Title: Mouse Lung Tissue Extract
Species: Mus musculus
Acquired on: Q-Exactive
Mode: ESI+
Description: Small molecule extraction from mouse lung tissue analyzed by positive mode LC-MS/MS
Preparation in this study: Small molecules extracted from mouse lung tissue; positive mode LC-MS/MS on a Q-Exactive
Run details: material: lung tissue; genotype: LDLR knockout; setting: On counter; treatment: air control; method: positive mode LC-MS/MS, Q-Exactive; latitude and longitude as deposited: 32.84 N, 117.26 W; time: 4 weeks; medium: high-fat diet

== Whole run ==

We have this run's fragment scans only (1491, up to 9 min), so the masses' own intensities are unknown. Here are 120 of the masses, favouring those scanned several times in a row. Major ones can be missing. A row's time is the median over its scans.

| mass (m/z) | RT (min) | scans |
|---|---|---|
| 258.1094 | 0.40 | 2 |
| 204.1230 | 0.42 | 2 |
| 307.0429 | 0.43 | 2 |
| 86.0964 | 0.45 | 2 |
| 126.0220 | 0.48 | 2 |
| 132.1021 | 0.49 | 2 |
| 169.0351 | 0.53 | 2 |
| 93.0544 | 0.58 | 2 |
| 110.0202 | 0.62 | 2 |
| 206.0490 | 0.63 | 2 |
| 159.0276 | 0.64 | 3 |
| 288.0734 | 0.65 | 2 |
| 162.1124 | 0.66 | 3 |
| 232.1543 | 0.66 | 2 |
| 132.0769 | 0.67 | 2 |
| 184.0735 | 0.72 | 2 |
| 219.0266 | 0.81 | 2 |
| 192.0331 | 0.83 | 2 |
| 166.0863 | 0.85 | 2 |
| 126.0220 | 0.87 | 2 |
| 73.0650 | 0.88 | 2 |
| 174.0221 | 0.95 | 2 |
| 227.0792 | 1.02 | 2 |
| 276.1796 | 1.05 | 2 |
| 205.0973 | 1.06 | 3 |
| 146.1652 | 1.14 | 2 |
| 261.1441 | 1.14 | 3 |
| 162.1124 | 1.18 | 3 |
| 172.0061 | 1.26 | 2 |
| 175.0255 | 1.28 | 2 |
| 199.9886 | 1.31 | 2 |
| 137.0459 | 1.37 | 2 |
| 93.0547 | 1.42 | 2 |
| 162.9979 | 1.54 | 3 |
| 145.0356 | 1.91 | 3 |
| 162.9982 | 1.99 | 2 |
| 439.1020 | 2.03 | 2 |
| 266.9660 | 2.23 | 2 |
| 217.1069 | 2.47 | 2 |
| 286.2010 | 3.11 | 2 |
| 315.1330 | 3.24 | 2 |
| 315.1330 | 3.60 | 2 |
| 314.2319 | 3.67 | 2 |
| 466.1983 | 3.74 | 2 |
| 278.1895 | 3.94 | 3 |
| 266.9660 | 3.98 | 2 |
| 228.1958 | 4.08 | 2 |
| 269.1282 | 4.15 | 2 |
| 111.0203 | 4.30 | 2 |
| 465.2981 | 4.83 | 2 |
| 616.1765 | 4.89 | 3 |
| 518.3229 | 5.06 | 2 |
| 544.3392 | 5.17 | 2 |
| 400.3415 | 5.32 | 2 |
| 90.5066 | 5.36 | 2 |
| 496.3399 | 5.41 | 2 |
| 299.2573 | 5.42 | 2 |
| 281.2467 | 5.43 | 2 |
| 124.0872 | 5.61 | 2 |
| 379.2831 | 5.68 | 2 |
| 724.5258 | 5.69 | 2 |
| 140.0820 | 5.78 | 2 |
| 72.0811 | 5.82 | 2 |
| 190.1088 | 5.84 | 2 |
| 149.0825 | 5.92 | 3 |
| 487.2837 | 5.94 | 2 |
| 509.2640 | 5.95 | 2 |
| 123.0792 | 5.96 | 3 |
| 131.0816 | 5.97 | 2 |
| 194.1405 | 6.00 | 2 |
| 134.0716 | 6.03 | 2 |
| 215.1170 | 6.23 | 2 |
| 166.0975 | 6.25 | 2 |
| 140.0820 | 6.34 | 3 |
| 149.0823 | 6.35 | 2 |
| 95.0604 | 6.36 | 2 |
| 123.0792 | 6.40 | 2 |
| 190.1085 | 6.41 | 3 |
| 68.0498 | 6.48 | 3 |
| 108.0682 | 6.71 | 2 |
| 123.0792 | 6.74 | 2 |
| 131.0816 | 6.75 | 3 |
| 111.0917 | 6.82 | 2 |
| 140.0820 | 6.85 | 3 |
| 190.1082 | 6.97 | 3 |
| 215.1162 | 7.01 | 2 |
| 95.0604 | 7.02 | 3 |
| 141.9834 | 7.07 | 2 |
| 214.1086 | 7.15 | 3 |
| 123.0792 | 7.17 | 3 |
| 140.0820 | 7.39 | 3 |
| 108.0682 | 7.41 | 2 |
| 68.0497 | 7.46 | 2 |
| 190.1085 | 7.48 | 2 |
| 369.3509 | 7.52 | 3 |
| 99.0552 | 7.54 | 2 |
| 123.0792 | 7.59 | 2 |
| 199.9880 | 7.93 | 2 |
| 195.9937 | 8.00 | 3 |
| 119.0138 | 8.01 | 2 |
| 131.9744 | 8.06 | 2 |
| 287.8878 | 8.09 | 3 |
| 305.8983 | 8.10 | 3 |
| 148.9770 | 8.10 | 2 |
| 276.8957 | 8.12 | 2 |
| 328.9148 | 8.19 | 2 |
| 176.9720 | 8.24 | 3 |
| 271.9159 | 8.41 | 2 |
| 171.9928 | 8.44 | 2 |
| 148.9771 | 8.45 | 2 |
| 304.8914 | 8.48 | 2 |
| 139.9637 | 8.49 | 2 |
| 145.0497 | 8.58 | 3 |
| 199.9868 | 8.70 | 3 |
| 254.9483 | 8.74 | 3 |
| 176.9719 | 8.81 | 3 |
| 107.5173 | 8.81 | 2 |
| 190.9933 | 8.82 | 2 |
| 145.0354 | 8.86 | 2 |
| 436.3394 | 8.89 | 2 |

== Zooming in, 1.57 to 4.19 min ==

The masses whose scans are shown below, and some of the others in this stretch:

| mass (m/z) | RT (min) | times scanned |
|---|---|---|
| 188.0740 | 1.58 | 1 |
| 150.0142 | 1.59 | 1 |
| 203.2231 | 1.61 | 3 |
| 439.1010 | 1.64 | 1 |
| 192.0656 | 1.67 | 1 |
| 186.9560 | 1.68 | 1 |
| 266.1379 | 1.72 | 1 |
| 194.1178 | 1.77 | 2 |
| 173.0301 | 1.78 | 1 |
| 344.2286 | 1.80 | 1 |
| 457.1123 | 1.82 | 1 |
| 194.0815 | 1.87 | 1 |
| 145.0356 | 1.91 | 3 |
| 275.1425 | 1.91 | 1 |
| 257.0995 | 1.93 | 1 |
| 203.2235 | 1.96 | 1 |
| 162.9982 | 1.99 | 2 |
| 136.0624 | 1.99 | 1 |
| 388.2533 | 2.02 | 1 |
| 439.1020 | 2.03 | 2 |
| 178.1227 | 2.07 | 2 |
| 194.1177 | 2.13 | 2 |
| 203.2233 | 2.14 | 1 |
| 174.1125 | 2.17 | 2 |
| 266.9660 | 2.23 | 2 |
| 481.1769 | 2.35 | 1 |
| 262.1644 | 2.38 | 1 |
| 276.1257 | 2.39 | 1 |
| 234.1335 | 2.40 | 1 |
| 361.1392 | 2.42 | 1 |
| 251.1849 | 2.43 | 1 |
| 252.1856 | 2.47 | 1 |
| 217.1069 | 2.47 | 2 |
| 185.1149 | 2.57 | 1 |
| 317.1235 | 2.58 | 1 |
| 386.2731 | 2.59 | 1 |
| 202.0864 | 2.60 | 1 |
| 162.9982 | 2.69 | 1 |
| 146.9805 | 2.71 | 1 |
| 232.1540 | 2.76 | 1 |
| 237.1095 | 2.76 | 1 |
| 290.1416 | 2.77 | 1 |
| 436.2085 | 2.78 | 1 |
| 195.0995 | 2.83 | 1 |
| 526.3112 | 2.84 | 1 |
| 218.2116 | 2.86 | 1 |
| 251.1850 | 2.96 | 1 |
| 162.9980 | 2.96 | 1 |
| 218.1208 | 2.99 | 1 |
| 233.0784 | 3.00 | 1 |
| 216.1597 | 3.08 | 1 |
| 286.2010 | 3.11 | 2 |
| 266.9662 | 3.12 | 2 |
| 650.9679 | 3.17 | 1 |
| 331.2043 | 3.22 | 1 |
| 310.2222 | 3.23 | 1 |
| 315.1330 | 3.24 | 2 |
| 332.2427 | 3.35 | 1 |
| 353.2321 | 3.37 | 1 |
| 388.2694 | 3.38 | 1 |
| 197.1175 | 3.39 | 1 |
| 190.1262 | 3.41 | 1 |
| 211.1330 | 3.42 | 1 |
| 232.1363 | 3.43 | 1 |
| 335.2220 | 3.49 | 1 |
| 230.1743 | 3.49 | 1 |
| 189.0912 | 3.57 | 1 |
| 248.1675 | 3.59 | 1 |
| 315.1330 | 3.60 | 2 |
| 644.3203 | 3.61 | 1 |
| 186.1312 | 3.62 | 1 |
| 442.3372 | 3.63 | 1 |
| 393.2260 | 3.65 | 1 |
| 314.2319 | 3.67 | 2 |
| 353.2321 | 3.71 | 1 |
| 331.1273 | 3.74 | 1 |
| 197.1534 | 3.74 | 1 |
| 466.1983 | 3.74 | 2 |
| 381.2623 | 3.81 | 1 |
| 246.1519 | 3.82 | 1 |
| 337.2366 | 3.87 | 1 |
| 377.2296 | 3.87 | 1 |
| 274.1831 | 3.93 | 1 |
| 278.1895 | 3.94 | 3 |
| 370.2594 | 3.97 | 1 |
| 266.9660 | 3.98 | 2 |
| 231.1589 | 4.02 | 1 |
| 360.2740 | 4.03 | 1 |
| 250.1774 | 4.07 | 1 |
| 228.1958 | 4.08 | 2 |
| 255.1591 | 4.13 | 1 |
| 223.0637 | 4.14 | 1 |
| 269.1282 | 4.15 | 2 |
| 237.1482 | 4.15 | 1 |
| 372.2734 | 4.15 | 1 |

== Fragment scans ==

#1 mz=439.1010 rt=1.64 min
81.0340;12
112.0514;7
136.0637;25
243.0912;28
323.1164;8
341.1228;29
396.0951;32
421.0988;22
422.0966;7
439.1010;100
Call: Composition C17H20N4O8P+; not identified further. Likely class: Pteridines and derivatives.
Assigned peaks:
439.1010 C17H20N4O8P+ (precursor)
422.0966 C17H19N4O7P+•
396.0951 C16H19N3O7P+ (loss of HNCO)
341.1228 C17H17N4O4+ (loss of H3PO4)
323.1164 C15H20N2O4P+
81.0340 C5H5O+

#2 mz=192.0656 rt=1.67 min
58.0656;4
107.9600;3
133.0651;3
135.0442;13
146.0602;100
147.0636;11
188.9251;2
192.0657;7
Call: Ion C10H10NO3+, likely [M+H]+ of C10H9NO3; structure open.
Structure candidates for C10H9NO3 [M+H]+, most likely first:
22% (2-oxo-2,3-dihydro-1H-indol-3-yl)acetic acid, O=C(O)CC1C(O)=Nc2ccccc21
6% 3-oxo-2,4-dihydro-1H-quinoline-2-carboxylic acid, O=C(O)C1Nc2ccccc2CC1=O
3% 2-oxo-1,2,3,4-tetrahydroquinoline-4-carboxylic acid, O=C(O)C1CC(O)=Nc2ccccc21
3% 5-hydroxyindole-3-acetic acid, O=C(O)Cc1c[nH]c2ccc(O)cc12
66% not listed
Assigned peaks:
192.0657 C10H10NO3+ (precursor)
146.0602 C9H8NO+ (loss of CH2O2)
135.0442 C8H7O2+ (loss of C2H3NO)

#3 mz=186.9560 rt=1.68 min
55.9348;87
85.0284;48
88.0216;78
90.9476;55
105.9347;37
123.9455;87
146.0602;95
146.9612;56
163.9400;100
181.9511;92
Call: Likely inorganic or metal-containing ion. A better scan would help confirm this.

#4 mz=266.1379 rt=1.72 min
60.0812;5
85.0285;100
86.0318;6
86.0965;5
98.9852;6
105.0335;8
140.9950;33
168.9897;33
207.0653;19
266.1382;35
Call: Composition C14H20NO4+; not identified further.
Assigned peaks:
266.1382 C14H20NO4+ (precursor)
207.0653 C11H11O4+ (loss of C3H9N)
105.0335 C7H5O+
86.0965 C5H12N+
85.0285 C4H5O2+
60.0812 C3H10N+

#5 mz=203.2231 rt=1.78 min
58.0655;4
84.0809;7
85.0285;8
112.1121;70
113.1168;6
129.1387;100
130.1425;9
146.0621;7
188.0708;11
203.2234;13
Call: Spermine, C10H26N4, [M+H]+, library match (level 2). SMILES NCCCNCCCCNCCCN.
Assigned peaks:
203.2234 C10H27N4+ (precursor)
129.1387 C7H17N2+ (*CCCCNCCCN)
84.0809 C5H10N+
58.0655 C3H8N+

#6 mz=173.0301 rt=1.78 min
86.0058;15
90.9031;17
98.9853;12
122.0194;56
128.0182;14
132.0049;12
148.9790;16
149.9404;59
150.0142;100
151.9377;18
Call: No confident match or formula.

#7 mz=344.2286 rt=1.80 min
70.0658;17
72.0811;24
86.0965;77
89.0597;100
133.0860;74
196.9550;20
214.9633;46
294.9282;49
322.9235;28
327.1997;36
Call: Tentative composition C14H34NO8+.
Assigned peaks:
327.1997 C14H31O8+ (loss of NH3)
133.0860 C6H13O3+
89.0597 C4H9O2+

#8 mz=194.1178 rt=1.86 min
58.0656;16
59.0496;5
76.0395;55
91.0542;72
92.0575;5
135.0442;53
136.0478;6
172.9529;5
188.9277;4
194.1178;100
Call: Composition C11H16NO2+; not identified further.
Assigned peaks:
194.1178 C11H16NO2+ (precursor)
135.0442 C8H7O2+ (loss of C3H9N)
91.0542 C7H7+
76.0395 C2H6NO2+
59.0496 C3H7O+
58.0656 C3H8N+

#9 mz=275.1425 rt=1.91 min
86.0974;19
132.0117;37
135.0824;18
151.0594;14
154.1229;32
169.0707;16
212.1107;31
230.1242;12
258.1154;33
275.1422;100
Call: Ion C12H23N2O3S+, likely [M+H]+ of C12H22N2O3S; structure open. Likely class: Carboxylic acids and derivatives.
Structure candidates for C12H22N2O3S [M+H]+, most likely first:
13% NC(=O)CCCCCCCC1NC(C(=O)O)CS1 (in silico)
87% not listed
Assigned peaks:
275.1422 C12H23N2O3S+ (precursor)
258.1154 C12H20NO3S+ (loss of NH3)
212.1107 C11H18NOS+ (loss of CH5NO2)
154.1229 C9H16NO+
132.0117 C4H6NO2S+
86.0974 C5H12N+

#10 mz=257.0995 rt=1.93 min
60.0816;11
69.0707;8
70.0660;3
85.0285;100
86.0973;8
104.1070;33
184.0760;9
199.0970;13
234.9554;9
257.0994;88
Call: Ion C10H18NaO6+, likely [M+Na]+ of C10H18O6; structure open. This ion alone may not settle the call.
Assigned peaks:
257.0994 C10H18NaO6+ (precursor)
199.0970 C10H15O4+
85.0285 C4H5O2+
69.0707 C5H9+

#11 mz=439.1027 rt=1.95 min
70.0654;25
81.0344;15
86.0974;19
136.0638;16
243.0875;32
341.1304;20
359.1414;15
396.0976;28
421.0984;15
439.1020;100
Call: Tentative composition C17H20N4O8P+. Likely class: Pteridines and derivatives.
Assigned peaks:
439.1020 C17H20N4O8P+ (precursor)
396.0976 C16H19N3O7P+ (loss of HNCO)
86.0974 C5H12N+
81.0344 C5H5O+
70.0654 C4H8N+

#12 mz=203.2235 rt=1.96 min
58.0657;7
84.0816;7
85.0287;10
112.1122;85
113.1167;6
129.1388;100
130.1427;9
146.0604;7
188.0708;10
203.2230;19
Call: [M+H]+ of Spermine (C10H26N4); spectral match. NCCCNCCCCNCCCN A positional isomer or stereoisomer could give the same spectrum.
Assigned peaks:
203.2230 C10H27N4+ (precursor)
129.1388 C7H17N2+ (*CCCCNCCCN)
84.0816 C5H10N+
58.0657 C3H8N+

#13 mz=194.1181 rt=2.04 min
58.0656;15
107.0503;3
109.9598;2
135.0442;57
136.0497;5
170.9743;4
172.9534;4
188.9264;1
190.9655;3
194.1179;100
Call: Composition C11H16NO2+; not identified further.
Structure candidates for C11H16NO2 [M]+, most likely first:
15% (4-carboxyphenyl)methyl-trimethylazanium, C[N+](C)(C)Cc1ccc(C(=O)O)cc1
7% C[N+](C)(C)CC(=O)c1ccc(O)cc1 (in silico)
78% not listed
Assigned peaks:
194.1179 C11H16NO2+ (precursor)
135.0442 C8H7O2+ (loss of C3H9N)
58.0656 C3H8N+

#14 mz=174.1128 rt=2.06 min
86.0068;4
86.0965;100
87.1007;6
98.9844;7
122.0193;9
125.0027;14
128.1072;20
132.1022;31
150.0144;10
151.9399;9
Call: Ion C8H16NO3+, likely [M+H]+ of C8H15NO3; structure open.
Structure candidates for C8H15NO3 [M+H]+, most likely first:
19% N-acetyl-l-leucine, CC(=O)NC(CC(C)C)C(=O)O
12% N-Acetyl-allo-isoleucine, CCC(C)C(NC(C)=O)C(=O)O
10% N-acetyl-d-norleucine, CCCCC(NC(C)=O)C(=O)O
59% not listed
Assigned peaks:
132.1022 C6H14NO2+ (loss of C2H2O)
128.1072 C7H14NO+ (loss of CH2O2)
86.0965 C5H12N+ (loss of C3H4O3)

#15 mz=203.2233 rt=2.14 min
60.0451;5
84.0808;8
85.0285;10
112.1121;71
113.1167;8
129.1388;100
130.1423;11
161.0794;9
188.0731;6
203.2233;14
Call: C10H26N4, seen as [M+H]+; assigned to Spermine, NCCCNCCCCNCCCN.
Structure candidates for C10H26N4 [M+H]+, most likely first:
90% Spermine, NCCCNCCCCNCCCN
10% not listed
Assigned peaks:
203.2233 C10H27N4+ (precursor)
129.1388 C7H17N2+ (*CCCCNCCCN)
84.0808 C5H10N+

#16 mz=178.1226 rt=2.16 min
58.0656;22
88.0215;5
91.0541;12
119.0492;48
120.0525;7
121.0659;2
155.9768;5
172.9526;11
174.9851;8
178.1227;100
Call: Composition C11H16NO+; not identified further.
Structure candidates for C11H16NO [M]+, most likely first:
28% (3-formylphenyl)methyl-trimethylazanium, C[N+](C)(C)Cc1cccc(C=O)c1
27% (2-formylphenyl)methyl-trimethylazanium, C[N+](C)(C)Cc1ccccc1C=O
16% trimethyl(phenacyl)azanium, C[N+](C)(C)CC(=O)c1ccccc1
4% (4-formylphenyl)methyl-trimethylazanium, C[N+](C)(C)Cc1ccc(C=O)cc1
25% not listed
Assigned peaks:
178.1227 C11H16NO+ (precursor)
121.0659 C8H9O+ (loss of C3H7N)
119.0492 C8H7O+ (loss of C3H9N)
91.0541 C7H7+ (loss of C4H9NO)
58.0656 C3H8N+

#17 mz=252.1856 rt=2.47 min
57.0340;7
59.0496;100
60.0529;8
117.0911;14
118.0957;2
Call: Low-mass fragments fit 59.0496 C3H7O+.

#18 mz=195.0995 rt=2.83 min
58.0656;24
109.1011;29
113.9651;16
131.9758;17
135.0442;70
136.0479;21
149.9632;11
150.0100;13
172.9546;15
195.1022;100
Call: Ion C11H15O3+, likely [M+H]+ of C11H14O3; structure open.

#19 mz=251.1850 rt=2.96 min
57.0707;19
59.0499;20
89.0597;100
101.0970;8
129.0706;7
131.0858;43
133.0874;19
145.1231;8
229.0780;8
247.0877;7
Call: C12H26O5, [M+H]+: Tetraethyleneglycol monobutyl ether or an isomer (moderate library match). CCCCOCCOCCOCCOCCO.
Assigned peaks:
145.1231 C8H17O2+
101.0970 C6H13O+
89.0597 C4H9O2+
59.0499 C3H7O+
57.0707 C4H9+

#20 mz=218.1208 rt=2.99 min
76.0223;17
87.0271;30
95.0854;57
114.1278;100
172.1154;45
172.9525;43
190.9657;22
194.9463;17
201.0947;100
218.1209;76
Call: Ion C10H20NO2S+, likely [M+H]+ of C10H19NO2S; structure open.
Structure candidates for C10H19NO2S [M+H]+, most likely first:
38% 2-hexyl-1,3-thiazolidine-4-carboxylic acid, CCCCCCC1NC(C(=O)O)CS1
62% not listed
Assigned peaks:
218.1209 C10H20NO2S+ (precursor)
201.0947 C10H17O2S+ (loss of NH3)
172.1154 C9H18NS+ (loss of CH2O2)
114.1278 C7H16N+
95.0854 C7H11+
87.0271 C4H7S+
76.0223 C2H6NS+

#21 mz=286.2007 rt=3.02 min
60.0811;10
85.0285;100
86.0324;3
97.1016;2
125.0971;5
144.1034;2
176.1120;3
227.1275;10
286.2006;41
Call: Composition C15H28NO4+; not identified further.
Assigned peaks:
286.2006 C15H28NO4+ (precursor)
227.1275 C12H19O4+ (loss of C3H9N)
125.0971 C8H13O+
85.0285 C4H5O2+
60.0811 C3H10N+

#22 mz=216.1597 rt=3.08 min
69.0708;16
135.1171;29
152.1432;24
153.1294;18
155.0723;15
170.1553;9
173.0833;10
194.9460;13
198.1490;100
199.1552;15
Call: Ion C11H22NO3+, likely [M+H]+ of C11H21NO3; structure open.
Structure candidates for C11H21NO3 [M+H]+, most likely first:
19% 11-amino-11-oxoundecanoic acid, NC(=O)CCCCCCCCCC(=O)O (in silico)
3% 11-amino-2-oxoundecanoic acid, NCCCCCCCCCC(=O)C(=O)O
78% not listed
Assigned peaks:
198.1490 C11H20NO2+ (loss of H2O)
152.1432 C10H18N+ (loss of CH2O2 + H2O)
135.1171 C10H15+
69.0708 C5H9+

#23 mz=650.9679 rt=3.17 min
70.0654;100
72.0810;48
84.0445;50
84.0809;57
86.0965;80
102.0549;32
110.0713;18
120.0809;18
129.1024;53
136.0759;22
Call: Low-mass fragments fit 120.0809 C8H10N+, 102.0549 C4H8NO2+, 86.0965 C5H12N+, 84.0809 C5H10N+, 84.0445 C4H6NO+, 72.0810 C4H10N+, 70.0654 C4H8N+.

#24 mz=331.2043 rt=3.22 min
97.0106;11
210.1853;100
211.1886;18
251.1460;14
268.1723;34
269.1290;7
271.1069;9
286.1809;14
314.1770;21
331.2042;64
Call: Composition C16H31N2O3S+; not identified further.
Assigned peaks:
331.2042 C16H31N2O3S+ (precursor)
314.1770 C16H28NO3S+ (loss of NH3)
268.1723 C15H26NOS+ (loss of CH5NO2)
251.1460 C15H23OS+
210.1853 C13H24NO+
97.0106 C5H5S+

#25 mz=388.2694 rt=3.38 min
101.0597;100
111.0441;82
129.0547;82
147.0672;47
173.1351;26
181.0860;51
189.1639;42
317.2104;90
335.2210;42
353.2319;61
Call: Composition C20H38NO6+; not identified further.
Assigned peaks:
353.2319 C20H33O5+ (loss of H2O + NH3)
335.2210 C20H31O4+ (loss of 2 H2O + NH3)
317.2104 C20H29O3+
189.1639 C14H21+
181.0860 C10H13O3+
129.0547 C6H9O3+
111.0441 C6H7O2+
101.0597 C5H9O2+

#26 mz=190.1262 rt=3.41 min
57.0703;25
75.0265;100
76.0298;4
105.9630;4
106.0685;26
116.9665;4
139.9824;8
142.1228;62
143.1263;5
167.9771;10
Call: Ion C9H20NOS+, likely [M+H]+ of C9H19NOS; structure open.
Assigned peaks:
142.1228 C8H16NO+ (loss of CH4S)
106.0685 C4H12NS+ (loss of C5H8O)
75.0265 C3H7S+
57.0703 C4H9+

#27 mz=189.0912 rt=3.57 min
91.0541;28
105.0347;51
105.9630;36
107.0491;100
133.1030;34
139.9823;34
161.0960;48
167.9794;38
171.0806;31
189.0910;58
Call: Composition C12H13O2+; not identified further.
Assigned peaks:
189.0910 C12H13O2+ (precursor)
171.0806 C12H11O+ (loss of H2O)
161.0960 C11H13O+ (loss of CO)
107.0491 C7H7O+ (loss of C5H6O)
91.0541 C7H7+ (loss of C5H6O2)

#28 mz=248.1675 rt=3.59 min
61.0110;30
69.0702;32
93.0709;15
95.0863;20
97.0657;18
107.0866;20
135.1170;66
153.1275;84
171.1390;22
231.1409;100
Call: Composition C12H26NO2S+; not identified further.
Assigned peaks:
231.1409 C12H23O2S+ (loss of NH3)
171.1390 C10H19O2+ (loss of C2H7NS)
153.1275 C10H17O+
135.1170 C10H15+
107.0866 C8H11+
97.0657 C6H9O+
95.0863 C7H11+
93.0709 C7H9+
69.0702 C5H9+
61.0110 C2H5S+

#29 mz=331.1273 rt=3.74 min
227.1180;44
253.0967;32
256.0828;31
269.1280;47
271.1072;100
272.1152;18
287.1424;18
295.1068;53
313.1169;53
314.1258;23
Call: Ion C17H19N2O5+, likely [M+H]+ of C17H18N2O5; structure open.
Structure candidates for C17H18N2O5 [M+H]+, most likely first:
11% CC(=O)Nc1cccc(C2C(C(=O)O)=C(C)NC(C)=C2C(=O)O)c1 (in silico)
89% not listed
Assigned peaks:
314.1258 C17H18N2O4+•
313.1169 C17H17N2O4+ (loss of H2O)
295.1068 C17H15N2O3+ (loss of 2 H2O)
272.1152 C15H16N2O3+•
271.1072 C15H15N2O3+ (loss of C2H4O2)
269.1280 C16H17N2O2+ (loss of CH2O3)
256.0828 C14H12N2O3+•
253.0967 C15H13N2O2+ (loss of C2H6O3)
227.1180 C14H15N2O+

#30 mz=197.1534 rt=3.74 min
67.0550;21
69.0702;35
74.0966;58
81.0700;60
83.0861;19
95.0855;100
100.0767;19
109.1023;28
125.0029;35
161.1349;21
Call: Composition C12H21O2+; not identified further.
Assigned peaks:
109.1023 C8H13+ (loss of C4H8O2)
95.0855 C7H11+
83.0861 C6H11+
81.0700 C6H9+
69.0702 C5H9+
67.0550 C5H7+

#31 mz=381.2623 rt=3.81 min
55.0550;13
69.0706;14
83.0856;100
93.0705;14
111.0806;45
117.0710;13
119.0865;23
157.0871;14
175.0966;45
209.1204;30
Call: Composition C22H37O5+; not identified further.
Assigned peaks:
175.0966 C8H15O4+
157.0871 C8H13O3+
119.0865 C9H11+
117.0710 C9H9+
111.0806 C7H11O+
93.0705 C7H9+
83.0856 C6H11+
69.0706 C5H9+
55.0550 C4H7+

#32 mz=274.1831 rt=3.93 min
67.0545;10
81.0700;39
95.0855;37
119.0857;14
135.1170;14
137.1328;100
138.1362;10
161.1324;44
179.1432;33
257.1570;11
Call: Composition C14H28NO2S+; not identified further.
Assigned peaks:
257.1570 C14H25O2S+ (loss of NH3)
179.1432 C12H19O+
161.1324 C12H17+
137.1328 C10H17+
135.1170 C10H15+
119.0857 C9H11+
95.0855 C7H11+
81.0700 C6H9+
67.0545 C5H7+

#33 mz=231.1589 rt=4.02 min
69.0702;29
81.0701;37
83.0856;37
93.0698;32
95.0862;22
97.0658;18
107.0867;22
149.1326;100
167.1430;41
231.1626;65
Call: Level 2: Dodecanedioic acid | C12H22O4 | [M+H]+ | O=C(O)CCCCCCCCCCC(=O)O Lipid shorthand: FA 12:1;O2. Branching and double-bond position are not determined by this spectrum.
Assigned peaks:
167.1430 C11H19O+ (loss of CH2O2 + H2O)
149.1326 C11H17+
97.0658 C6H9O+
95.0862 C7H11+
93.0698 C7H9+
83.0856 C6H11+
81.0701 C6H9+
69.0702 C5H9+

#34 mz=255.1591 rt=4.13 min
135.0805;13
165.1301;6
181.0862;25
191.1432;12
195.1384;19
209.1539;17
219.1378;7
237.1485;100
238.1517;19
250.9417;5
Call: Ion C14H23O4+, likely [M+H]+ of C14H22O4; structure open.
Assigned peaks:
237.1485 C14H21O3+ (loss of H2O)
219.1378 C14H19O2+ (loss of 2 H2O)
209.1539 C13H21O2+ (loss of CH2O2)
195.1384 C12H19O2+ (loss of C2H4O2)
191.1432 C13H19O+ (loss of CH2O2 + H2O)
181.0862 C10H13O3+ (loss of C4H10O)
135.0805 C9H11O+

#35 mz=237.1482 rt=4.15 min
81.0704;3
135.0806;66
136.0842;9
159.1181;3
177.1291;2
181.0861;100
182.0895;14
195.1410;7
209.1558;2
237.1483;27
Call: Elutes with scan 34, and together they fit one molecule, C14H22O4, as [M+H]+ there and [M+H-H2O]+ here. So this ion is probably C14H21O3+.
Assigned peaks:
237.1483 C14H21O3+ (precursor)
181.0861 C10H13O3+ (loss of C4H8)
135.0806 C9H11O+

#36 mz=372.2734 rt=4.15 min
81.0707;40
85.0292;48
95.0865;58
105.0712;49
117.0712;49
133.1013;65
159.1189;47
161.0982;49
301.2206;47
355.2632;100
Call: acylcarnitine; CAR 13:1;O; C20H37NO5; [M+H]+.
Assigned peaks:
133.1013 C10H13+
95.0865 C7H11+
85.0292 C4H5O2+
81.0707 C6H9+

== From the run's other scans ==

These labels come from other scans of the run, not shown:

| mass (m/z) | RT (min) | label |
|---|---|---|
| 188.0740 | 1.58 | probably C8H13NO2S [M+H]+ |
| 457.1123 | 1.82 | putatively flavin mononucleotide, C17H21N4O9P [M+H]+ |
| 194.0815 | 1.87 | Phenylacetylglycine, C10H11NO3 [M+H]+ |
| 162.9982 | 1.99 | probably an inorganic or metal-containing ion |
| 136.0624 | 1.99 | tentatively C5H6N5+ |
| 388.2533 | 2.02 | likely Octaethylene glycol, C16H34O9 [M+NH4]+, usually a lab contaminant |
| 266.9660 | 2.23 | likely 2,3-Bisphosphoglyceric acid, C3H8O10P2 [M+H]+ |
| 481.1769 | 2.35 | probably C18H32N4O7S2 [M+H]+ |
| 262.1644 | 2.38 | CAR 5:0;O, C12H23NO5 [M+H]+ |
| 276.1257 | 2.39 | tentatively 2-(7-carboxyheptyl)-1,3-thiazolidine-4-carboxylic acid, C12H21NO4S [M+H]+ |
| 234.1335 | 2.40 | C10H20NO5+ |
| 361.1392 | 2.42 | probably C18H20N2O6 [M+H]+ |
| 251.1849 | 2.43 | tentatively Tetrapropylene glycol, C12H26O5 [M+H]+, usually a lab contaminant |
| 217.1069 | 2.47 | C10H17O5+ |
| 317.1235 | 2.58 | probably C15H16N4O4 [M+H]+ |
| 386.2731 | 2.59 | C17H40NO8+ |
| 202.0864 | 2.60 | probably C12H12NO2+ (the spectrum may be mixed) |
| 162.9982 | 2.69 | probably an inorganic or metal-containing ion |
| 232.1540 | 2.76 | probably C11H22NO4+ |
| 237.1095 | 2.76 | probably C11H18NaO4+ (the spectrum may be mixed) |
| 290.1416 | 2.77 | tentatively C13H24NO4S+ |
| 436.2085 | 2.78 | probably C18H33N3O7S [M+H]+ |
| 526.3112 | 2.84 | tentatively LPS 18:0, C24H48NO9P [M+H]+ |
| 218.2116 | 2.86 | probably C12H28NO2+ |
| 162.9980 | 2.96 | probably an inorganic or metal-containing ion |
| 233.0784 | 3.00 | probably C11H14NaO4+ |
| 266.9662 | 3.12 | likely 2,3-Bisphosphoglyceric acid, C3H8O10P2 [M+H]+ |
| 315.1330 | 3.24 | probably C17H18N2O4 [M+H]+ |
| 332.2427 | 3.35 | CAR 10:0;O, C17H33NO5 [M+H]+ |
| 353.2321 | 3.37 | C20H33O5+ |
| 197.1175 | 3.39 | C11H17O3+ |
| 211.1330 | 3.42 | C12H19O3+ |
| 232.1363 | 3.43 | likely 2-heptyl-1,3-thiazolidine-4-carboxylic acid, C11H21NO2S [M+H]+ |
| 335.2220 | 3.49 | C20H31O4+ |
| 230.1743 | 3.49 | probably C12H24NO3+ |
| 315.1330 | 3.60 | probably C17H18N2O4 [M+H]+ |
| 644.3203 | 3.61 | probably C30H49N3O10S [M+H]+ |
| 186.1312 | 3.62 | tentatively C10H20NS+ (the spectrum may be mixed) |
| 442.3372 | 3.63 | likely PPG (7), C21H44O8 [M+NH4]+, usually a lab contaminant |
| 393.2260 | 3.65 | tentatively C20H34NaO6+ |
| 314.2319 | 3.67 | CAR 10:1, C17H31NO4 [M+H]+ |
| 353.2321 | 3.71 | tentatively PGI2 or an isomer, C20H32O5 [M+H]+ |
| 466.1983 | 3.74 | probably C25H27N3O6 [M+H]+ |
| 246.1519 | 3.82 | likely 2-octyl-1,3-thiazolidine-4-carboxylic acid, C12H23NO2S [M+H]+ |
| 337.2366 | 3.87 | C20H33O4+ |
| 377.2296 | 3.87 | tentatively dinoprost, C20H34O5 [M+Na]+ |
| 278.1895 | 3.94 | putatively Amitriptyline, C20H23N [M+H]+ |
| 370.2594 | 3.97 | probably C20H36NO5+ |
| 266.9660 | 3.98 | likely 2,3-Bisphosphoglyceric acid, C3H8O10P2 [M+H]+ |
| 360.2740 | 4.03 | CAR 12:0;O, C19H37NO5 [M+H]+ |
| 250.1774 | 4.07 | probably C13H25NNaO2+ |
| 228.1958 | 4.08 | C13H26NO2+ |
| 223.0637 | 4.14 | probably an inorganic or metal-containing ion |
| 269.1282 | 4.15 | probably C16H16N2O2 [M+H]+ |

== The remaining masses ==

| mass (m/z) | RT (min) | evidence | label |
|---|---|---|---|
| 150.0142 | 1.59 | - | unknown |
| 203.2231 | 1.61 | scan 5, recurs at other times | putatively Spermine, C10H26N4 [M+H]+ (perhaps background, or a peak's tail) |
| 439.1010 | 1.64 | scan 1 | C17H20N4O8P+ |
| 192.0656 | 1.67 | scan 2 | probably C10H9NO3 [M+H]+ |
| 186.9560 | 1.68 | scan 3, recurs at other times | probably an inorganic or metal-containing ion (perhaps background, or a peak's tail) |
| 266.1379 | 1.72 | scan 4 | C14H20NO4+ |
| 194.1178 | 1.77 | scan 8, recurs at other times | C11H16NO2+ (perhaps background, or a peak's tail) |
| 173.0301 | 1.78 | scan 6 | unknown |
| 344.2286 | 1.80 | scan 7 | tentatively C14H34NO8+ |
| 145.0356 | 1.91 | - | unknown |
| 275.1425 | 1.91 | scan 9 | probably C12H22N2O3S [M+H]+ |
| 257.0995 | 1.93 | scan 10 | probably C10H18O6 [M+Na]+ |
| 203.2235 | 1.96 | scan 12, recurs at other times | putatively Spermine, C10H26N4 [M+H]+ (perhaps background, or a peak's tail) |
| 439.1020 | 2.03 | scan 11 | tentatively C17H20N4O8P+ |
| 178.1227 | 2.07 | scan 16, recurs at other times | C11H16NO+ (perhaps background, or a peak's tail) |
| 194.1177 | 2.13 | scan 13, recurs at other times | C11H16NO2+ (perhaps background, or a peak's tail) |
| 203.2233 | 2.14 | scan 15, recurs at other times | Spermine, C10H26N4 [M+H]+ (perhaps background, or a peak's tail) |
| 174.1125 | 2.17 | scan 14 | probably C8H15NO3 [M+H]+ |
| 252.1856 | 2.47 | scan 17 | unknown |
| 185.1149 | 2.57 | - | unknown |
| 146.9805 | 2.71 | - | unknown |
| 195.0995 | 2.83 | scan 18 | probably C11H14O3 [M+H]+ |
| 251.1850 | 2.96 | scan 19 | tentatively Tetraethyleneglycol monobutyl ether or an isomer, C12H26O5 [M+H]+, usually a lab contaminant |
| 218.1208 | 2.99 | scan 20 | probably C10H19NO2S [M+H]+ |
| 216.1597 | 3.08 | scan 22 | probably C11H21NO3 [M+H]+ |
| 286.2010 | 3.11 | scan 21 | C15H28NO4+ |
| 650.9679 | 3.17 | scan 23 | unknown |
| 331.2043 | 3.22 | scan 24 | C16H31N2O3S+ |
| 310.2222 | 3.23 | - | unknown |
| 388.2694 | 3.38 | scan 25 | C20H38NO6+ |
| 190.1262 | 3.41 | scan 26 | probably C9H19NOS [M+H]+ |
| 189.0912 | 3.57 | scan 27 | C12H13O2+ |
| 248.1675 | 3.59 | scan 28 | C12H26NO2S+ |
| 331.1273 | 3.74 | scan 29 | probably C17H18N2O5 [M+H]+ |
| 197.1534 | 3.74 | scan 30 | C12H21O2+ |
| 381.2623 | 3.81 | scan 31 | C22H37O5+ |
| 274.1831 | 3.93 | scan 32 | C14H28NO2S+ |
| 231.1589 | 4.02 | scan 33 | putatively Dodecanedioic acid or an isomer, C12H22O4 [M+H]+ |
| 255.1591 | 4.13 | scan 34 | probably C14H22O4 [M+H]+ |
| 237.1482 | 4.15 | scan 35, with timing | probably [M+H-H2O]+ of the molecule that gives 255.1591 (C14H22O4) |
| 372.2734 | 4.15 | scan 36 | CAR 13:1;O, C20H37NO5 [M+H]+ |

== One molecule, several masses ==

- At 4.13 min, 2 masses probably come from one molecule, C14H22O4: 255.1591 [M+H]+ and 237.1482 [M+H-H2O]+.